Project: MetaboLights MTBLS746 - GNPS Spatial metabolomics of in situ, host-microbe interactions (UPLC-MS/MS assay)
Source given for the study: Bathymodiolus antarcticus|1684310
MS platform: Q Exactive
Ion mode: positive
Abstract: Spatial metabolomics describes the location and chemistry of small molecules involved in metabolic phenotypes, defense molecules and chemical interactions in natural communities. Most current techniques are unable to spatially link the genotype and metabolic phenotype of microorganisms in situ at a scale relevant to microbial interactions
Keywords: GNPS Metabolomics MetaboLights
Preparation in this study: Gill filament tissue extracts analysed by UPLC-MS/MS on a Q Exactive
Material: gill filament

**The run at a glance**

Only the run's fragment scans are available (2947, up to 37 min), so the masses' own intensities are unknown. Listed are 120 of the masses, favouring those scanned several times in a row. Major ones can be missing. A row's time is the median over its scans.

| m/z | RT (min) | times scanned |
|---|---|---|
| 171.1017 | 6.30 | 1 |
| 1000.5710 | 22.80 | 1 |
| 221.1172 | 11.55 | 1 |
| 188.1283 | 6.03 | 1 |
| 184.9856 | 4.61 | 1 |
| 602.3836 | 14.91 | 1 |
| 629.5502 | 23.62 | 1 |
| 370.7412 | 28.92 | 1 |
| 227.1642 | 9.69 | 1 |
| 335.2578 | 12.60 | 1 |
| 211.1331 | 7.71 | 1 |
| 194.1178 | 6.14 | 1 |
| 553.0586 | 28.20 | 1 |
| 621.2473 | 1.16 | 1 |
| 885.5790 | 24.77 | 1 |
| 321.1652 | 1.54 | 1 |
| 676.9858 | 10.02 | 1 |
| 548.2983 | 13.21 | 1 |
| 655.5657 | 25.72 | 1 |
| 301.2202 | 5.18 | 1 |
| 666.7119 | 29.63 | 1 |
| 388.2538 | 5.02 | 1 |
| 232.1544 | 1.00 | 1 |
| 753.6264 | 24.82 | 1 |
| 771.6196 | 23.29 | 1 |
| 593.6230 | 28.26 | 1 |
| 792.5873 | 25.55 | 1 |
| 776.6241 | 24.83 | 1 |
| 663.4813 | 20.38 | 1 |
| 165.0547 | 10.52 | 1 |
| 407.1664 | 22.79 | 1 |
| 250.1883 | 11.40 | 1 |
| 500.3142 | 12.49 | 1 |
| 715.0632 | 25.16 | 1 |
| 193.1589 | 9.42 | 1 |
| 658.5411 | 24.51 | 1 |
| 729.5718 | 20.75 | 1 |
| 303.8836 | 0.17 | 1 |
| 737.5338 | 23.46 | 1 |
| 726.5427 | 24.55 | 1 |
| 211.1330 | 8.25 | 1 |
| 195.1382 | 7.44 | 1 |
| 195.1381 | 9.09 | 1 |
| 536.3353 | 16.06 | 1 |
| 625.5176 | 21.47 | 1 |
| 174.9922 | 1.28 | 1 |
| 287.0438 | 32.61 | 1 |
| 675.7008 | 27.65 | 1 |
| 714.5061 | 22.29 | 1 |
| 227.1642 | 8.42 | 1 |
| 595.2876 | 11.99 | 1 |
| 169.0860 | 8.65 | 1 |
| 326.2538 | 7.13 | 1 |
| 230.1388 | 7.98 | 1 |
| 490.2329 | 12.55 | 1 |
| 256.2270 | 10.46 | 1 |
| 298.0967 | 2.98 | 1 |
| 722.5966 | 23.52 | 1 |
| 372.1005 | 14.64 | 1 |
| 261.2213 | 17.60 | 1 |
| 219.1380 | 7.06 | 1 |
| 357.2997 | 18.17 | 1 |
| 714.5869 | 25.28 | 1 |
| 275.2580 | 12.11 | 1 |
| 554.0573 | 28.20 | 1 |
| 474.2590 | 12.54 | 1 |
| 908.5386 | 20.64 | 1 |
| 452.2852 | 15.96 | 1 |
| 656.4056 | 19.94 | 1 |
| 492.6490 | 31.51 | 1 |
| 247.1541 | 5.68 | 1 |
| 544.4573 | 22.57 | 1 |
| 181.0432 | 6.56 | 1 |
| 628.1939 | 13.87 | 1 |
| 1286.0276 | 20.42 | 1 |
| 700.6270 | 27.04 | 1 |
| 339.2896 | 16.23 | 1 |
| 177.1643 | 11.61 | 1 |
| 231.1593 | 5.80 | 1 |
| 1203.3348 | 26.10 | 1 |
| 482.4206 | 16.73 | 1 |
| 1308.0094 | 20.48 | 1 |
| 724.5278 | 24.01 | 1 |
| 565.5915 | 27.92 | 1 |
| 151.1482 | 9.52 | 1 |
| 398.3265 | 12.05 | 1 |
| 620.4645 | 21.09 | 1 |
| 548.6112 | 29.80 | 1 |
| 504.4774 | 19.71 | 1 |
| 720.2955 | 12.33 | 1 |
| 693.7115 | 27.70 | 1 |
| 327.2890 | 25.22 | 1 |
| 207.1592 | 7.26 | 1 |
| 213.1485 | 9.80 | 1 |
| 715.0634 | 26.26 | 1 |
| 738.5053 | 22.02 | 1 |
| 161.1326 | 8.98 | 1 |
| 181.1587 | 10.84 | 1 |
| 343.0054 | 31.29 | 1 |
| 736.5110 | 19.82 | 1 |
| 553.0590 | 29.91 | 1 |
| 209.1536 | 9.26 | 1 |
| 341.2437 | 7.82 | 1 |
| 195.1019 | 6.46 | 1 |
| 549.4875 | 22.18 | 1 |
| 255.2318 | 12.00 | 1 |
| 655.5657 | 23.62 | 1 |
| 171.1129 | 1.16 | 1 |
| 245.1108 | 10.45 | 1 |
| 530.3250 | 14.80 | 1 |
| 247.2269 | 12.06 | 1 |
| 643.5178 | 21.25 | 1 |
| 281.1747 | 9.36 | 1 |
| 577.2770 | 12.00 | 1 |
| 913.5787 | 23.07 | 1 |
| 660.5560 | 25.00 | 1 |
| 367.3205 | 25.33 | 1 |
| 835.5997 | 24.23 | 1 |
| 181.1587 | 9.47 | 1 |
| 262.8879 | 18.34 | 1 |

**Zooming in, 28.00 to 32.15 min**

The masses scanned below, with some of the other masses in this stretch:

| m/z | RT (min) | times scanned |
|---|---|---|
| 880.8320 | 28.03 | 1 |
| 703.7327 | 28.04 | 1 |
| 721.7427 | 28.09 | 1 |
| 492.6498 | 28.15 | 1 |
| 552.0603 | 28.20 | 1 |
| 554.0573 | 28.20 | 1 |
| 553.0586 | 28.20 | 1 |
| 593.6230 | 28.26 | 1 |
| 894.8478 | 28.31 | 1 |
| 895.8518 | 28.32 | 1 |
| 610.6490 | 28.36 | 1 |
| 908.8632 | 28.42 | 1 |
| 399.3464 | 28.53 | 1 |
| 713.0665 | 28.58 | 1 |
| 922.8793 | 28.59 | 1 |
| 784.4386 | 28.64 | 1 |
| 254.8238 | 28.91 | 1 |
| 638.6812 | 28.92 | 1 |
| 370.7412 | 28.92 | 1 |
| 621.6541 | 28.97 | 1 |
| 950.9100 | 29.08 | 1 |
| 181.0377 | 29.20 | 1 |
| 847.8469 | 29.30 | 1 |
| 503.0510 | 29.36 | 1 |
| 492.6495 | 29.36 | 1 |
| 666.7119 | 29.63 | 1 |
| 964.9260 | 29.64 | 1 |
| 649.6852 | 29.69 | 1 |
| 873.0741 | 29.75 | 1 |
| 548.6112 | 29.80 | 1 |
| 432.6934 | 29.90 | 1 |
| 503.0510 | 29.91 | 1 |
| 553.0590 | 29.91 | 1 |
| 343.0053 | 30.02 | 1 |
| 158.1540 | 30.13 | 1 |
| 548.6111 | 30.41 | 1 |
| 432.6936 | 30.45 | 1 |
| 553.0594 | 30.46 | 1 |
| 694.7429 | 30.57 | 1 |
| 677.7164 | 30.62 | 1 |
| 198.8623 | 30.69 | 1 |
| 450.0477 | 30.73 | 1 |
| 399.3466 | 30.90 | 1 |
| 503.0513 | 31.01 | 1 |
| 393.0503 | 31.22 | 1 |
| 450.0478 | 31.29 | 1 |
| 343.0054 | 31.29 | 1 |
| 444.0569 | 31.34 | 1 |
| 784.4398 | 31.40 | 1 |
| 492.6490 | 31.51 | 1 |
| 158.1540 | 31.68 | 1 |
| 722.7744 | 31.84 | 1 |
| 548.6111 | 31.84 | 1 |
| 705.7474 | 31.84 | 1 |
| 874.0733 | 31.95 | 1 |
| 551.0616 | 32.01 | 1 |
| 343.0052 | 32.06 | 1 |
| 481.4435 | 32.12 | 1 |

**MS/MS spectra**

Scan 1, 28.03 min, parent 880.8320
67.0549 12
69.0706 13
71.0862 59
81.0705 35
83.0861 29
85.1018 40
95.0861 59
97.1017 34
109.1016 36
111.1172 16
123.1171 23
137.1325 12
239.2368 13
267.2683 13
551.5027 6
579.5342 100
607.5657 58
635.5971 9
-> Level 3: TG 52:0 | C55H106O6 | [M+NH4]+. Only the total of carbons and double bonds is known.

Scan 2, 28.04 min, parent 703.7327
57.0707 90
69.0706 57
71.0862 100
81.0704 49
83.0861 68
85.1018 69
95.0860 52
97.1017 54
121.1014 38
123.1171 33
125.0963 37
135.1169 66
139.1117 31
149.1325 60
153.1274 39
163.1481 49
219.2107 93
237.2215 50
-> Best formula C48H94O2 as [M+H]+; not identified further.

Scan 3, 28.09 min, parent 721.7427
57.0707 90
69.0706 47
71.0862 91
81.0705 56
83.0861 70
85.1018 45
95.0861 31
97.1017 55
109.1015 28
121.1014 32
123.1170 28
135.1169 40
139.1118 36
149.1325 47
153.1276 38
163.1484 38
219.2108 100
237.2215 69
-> Level 4: C48H96O3 | [M+H]+.

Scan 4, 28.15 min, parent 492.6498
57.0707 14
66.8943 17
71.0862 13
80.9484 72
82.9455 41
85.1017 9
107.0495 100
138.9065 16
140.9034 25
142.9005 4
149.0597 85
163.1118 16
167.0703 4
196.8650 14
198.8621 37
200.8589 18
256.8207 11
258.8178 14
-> Fragments with one fitting formula: 107.0495 C7H7O+, 85.1017 C6H13+, 71.0862 C5H11+, 57.0707 C4H9+. No formula scored well. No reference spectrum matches.

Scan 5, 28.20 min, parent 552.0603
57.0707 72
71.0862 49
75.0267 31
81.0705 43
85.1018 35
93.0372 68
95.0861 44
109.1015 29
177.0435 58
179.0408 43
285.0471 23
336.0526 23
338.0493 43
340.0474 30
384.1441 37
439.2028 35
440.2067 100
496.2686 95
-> Fragments with one fitting formula: 95.0861 C7H11+, 85.1018 C6H13+, 81.0705 C6H9+, 71.0862 C5H11+, 57.0707 C4H9+. No formula scored well. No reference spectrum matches.

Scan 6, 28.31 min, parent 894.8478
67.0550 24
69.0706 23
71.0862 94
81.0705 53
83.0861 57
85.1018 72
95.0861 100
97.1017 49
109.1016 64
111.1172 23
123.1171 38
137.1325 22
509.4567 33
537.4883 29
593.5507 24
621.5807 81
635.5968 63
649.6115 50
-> triacylglycerol; TG 53:0; C56H108O6; [M+NH4]+. Only the total of carbons and double bonds is known.

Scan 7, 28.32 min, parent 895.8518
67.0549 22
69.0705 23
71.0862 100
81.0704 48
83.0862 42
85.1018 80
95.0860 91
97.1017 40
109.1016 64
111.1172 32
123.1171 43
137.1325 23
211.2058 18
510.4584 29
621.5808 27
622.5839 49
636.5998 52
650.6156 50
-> Ion formula probably C56H112NO6+.

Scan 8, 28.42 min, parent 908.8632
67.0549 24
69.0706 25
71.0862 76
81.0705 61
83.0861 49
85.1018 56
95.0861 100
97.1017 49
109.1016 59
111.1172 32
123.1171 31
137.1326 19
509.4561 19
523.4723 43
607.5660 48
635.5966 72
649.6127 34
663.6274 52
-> triacylglycerol; TG 54:0; C57H110O6; [M+NH4]+.

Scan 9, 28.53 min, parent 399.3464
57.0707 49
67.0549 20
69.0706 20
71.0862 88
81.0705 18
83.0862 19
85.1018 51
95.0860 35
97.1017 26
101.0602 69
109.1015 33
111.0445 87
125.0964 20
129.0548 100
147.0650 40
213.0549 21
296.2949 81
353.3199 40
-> Likely formula C24H46O4 ([M+H]+, ion C24H47O4+). (p = 0.93). Class: Fatty Acyls.
Candidates for C24H46O4 [M+H]+, with the chance of each:
- bis(7-methyloctyl) hexanedioate, CC(C)CCCCCCOC(=O)CCCCC(=O)OCCCCCCC(C)C (0.16)
- dinonyl hexanedioate, CCCCCCCCCOC(=O)CCCCC(=O)OCCCCCCCCC (0.03)
- not listed (0.81)

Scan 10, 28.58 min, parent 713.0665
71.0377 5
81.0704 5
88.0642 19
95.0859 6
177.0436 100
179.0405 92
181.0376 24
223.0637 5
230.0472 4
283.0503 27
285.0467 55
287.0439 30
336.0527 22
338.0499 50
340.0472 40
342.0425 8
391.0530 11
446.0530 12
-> Fragments with one fitting formula: 95.0859 C7H11+, 81.0704 C6H9+. No formula scored well. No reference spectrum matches.

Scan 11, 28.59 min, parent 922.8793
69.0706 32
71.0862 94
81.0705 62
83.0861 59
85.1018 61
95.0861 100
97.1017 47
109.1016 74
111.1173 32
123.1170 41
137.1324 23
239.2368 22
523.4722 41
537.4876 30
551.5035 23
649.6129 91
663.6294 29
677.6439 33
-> Lipid: TG 55:0 (C58H112O6, [M+NH4]+). Only the total of carbons and double bonds is known.

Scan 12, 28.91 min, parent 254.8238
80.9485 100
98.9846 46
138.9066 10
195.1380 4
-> Reads as salt cluster ion (Cl4Na5+). (p = 0.96)

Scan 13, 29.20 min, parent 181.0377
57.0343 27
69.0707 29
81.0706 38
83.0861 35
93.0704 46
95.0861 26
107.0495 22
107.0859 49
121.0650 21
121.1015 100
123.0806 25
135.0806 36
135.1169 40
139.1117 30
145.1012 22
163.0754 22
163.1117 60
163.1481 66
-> Fragments with one fitting formula: 107.0495 C7H7O+, 57.0343 C3H5O+. No formula scored well. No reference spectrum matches.

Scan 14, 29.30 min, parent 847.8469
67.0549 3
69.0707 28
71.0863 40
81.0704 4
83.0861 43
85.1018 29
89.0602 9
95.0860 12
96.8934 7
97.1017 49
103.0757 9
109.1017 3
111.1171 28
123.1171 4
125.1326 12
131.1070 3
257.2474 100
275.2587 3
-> Fragments with one fitting formula: 111.1171 C8H15+, 97.1017 C7H13+, 85.1018 C6H13+, 83.0861 C6H11+, 71.0863 C5H11+. No formula scored well. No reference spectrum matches.

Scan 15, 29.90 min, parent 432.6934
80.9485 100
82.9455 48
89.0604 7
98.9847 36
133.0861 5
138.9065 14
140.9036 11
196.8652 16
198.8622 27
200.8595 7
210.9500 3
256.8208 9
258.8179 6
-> Reads as inorganic or metal-containing ion. (p = 0.80)

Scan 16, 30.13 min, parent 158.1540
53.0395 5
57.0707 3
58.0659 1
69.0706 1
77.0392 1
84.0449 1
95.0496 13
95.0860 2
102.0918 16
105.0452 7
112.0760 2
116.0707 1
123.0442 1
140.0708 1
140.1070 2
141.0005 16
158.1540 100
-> Losses from the precursor: C4H8 to 102.0918. Likely formula C9H19NO ([M+H]+, ion C9H20NO+).

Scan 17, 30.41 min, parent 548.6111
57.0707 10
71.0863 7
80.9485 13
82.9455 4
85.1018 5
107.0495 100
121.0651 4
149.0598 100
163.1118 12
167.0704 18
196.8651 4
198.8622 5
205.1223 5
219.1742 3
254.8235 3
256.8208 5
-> Fragments with one fitting formula: 107.0495 C7H7O+, 71.0863 C5H11+. No formula scored well. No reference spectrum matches.

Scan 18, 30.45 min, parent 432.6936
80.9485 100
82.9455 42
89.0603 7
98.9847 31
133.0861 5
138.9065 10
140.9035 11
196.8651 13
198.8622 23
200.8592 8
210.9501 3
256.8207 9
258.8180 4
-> Reads as inorganic or metal-containing ion. (p = 0.80)

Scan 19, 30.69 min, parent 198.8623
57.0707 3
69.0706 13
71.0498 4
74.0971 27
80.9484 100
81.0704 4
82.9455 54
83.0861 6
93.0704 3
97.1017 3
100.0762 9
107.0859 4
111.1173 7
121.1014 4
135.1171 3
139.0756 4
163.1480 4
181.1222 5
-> No formula scored well. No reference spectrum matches.

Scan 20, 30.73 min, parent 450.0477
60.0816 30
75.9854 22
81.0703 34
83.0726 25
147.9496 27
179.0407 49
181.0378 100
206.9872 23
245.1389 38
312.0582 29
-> Fragments with one fitting formula: 81.0703 C6H9+, 60.0816 C3H10N+. No formula scored well. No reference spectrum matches.

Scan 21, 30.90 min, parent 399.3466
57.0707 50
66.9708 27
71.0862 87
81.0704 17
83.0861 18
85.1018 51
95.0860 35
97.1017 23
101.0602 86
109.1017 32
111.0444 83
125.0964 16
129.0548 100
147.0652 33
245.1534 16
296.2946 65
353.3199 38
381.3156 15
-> Likely formula C24H46O4 ([M+H]+, ion C24H47O4+). (p = 0.93). Class: Fatty Acyls.
Candidates for C24H46O4 [M+H]+, with the chance of each:
- bis(7-methyloctyl) hexanedioate, CC(C)CCCCCCOC(=O)CCCCC(=O)OCCCCCCC(C)C (0.16)
- dinonyl hexanedioate, CCCCCCCCCOC(=O)CCCCC(=O)OCCCCCCCCC (0.03)
- not listed (0.81)

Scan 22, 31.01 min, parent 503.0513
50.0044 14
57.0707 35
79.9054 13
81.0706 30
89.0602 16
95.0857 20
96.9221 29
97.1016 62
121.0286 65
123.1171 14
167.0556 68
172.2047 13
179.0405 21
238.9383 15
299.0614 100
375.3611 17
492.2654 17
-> Reads as siloxane background ion. (p = 0.95)

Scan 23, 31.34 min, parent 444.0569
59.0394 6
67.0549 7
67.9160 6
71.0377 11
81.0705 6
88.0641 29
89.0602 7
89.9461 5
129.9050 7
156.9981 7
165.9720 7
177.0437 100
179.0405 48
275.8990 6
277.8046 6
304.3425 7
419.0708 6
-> Fragments with one fitting formula: 89.0602 C4H9O2+, 81.0705 C6H9+, 67.0549 C5H7+. No formula scored well. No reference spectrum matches.

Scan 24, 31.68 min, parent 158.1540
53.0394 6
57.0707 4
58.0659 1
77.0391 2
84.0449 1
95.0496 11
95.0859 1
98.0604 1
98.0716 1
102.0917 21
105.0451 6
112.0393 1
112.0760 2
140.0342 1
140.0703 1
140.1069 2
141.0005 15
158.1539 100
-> Losses from the precursor: C4H8 to 102.0917. Likely formula C9H19NO ([M+H]+, ion C9H20NO+).

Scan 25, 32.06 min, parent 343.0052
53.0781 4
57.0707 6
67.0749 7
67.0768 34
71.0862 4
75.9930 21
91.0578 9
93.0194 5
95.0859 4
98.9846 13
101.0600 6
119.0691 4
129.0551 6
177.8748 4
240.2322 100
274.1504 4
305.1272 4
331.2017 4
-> Fragments with one fitting formula: 129.0551 C6H9O3+, 101.0600 C5H9O2+, 57.0707 C4H9+. No formula scored well. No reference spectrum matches.

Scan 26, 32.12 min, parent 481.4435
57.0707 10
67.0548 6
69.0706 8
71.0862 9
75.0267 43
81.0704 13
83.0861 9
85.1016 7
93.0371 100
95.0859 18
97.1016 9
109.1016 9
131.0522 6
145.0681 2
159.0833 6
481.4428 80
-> Ion C31H61OS+; neutral C31H60OS, RDBE 2; structure open.

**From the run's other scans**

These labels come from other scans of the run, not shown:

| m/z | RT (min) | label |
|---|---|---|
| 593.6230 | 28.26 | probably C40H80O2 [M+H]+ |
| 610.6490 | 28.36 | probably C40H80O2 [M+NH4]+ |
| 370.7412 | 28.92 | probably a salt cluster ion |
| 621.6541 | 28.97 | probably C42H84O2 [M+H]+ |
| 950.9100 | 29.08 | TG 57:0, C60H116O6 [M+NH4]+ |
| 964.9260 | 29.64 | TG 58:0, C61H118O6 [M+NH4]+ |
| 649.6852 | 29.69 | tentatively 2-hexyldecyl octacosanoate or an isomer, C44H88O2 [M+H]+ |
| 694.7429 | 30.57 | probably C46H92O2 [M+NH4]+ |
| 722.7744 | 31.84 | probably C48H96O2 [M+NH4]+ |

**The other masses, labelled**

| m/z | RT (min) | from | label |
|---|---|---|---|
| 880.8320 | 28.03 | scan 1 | TG 52:0, C55H106O6 [M+NH4]+ |
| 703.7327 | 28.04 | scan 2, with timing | probably [M+H-H2O]+ of the molecule that gives 721.7427 (C48H96O3) |
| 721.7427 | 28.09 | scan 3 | probably C48H96O3 [M+H]+ |
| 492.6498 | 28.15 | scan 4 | unknown |
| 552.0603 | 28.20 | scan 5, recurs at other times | unknown (perhaps background, or a peak's tail) |
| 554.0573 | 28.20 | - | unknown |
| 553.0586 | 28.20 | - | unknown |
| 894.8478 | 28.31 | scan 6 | TG 53:0, C56H108O6 [M+NH4]+ |
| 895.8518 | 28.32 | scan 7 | perhaps an isotope peak of C56H112NO6+ |
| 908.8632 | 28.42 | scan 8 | TG 54:0, C57H110O6 [M+NH4]+ |
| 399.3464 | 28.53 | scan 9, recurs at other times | probably C24H46O4 [M+H]+ (perhaps background, or a peak's tail) |
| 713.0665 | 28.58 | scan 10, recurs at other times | unknown (perhaps background, or a peak's tail) |
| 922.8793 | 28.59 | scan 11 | TG 55:0, C58H112O6 [M+NH4]+ |
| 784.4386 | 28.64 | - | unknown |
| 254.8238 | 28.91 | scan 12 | probably a salt cluster ion |
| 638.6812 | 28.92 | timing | probably [M+NH4]+ of the molecule that gives 621.6541 (C42H84O2) |
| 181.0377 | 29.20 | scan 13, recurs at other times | unknown (perhaps background, or a peak's tail) |
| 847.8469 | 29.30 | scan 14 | unknown |
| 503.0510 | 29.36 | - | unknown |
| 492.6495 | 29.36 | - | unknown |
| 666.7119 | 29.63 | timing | probably [M+NH4]+ of the molecule that gives 649.6852 (tentatively 2-hexyldecyl octacosanoate or an isomer) |
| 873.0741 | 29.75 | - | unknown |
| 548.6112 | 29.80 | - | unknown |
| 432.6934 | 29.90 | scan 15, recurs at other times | probably an inorganic or metal-containing ion (perhaps background, or a peak's tail) |
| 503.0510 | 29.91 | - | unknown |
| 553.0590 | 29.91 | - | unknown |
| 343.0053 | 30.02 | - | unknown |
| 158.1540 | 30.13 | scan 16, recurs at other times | probably C9H19NO [M+H]+ (perhaps background, or a peak's tail) |
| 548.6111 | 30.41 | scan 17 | unknown |
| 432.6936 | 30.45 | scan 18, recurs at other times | probably an inorganic or metal-containing ion (perhaps background, or a peak's tail) |
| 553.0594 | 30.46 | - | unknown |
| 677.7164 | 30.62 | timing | probably [M+H]+ of the molecule that gives 694.7429 (C46H92O2) |
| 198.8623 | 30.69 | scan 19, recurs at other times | unknown (perhaps background, or a peak's tail) |
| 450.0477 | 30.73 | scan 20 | unknown |
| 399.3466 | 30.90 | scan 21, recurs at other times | probably C24H46O4 [M+H]+ (perhaps background, or a peak's tail) |
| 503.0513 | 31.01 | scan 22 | probably a siloxane background ion |
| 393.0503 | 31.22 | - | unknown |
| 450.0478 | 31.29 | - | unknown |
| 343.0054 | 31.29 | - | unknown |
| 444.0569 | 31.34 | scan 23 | unknown |
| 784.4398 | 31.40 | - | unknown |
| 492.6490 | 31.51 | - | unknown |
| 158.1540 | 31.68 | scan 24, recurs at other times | probably C9H19NO [M+H]+ (perhaps background, or a peak's tail) |
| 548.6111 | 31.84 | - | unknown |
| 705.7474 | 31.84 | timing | probably [M+H]+ of the molecule that gives 722.7744 (C48H96O2) |
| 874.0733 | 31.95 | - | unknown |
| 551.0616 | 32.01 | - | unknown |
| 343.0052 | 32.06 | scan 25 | unknown |
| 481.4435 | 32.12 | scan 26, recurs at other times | C31H61OS+ (perhaps background, or a peak's tail) |

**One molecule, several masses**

- At 28.09 min, 2 masses probably come from one molecule, C48H96O3: 721.7427 [M+H]+ and 703.7327 [M+H-H2O]+.
- At 28.97 min, 2 masses probably come from one molecule, C42H84O2: 621.6541 [M+H]+ and 638.6812 [M+NH4]+.
- At 29.69 min, 2 masses probably come from one molecule, tentatively 2-hexyldecyl octacosanoate or an isomer (C44H88O2): 649.6852 [M+H]+ and 666.7119 [M+NH4]+.
- At 30.57 min, 2 masses probably come from one molecule, C46H92O2: 694.7429 [M+NH4]+ and 677.7164 [M+H]+.
- At 31.84 min, 2 masses probably come from one molecule, C48H96O2: 722.7744 [M+NH4]+ and 705.7474 [M+H]+.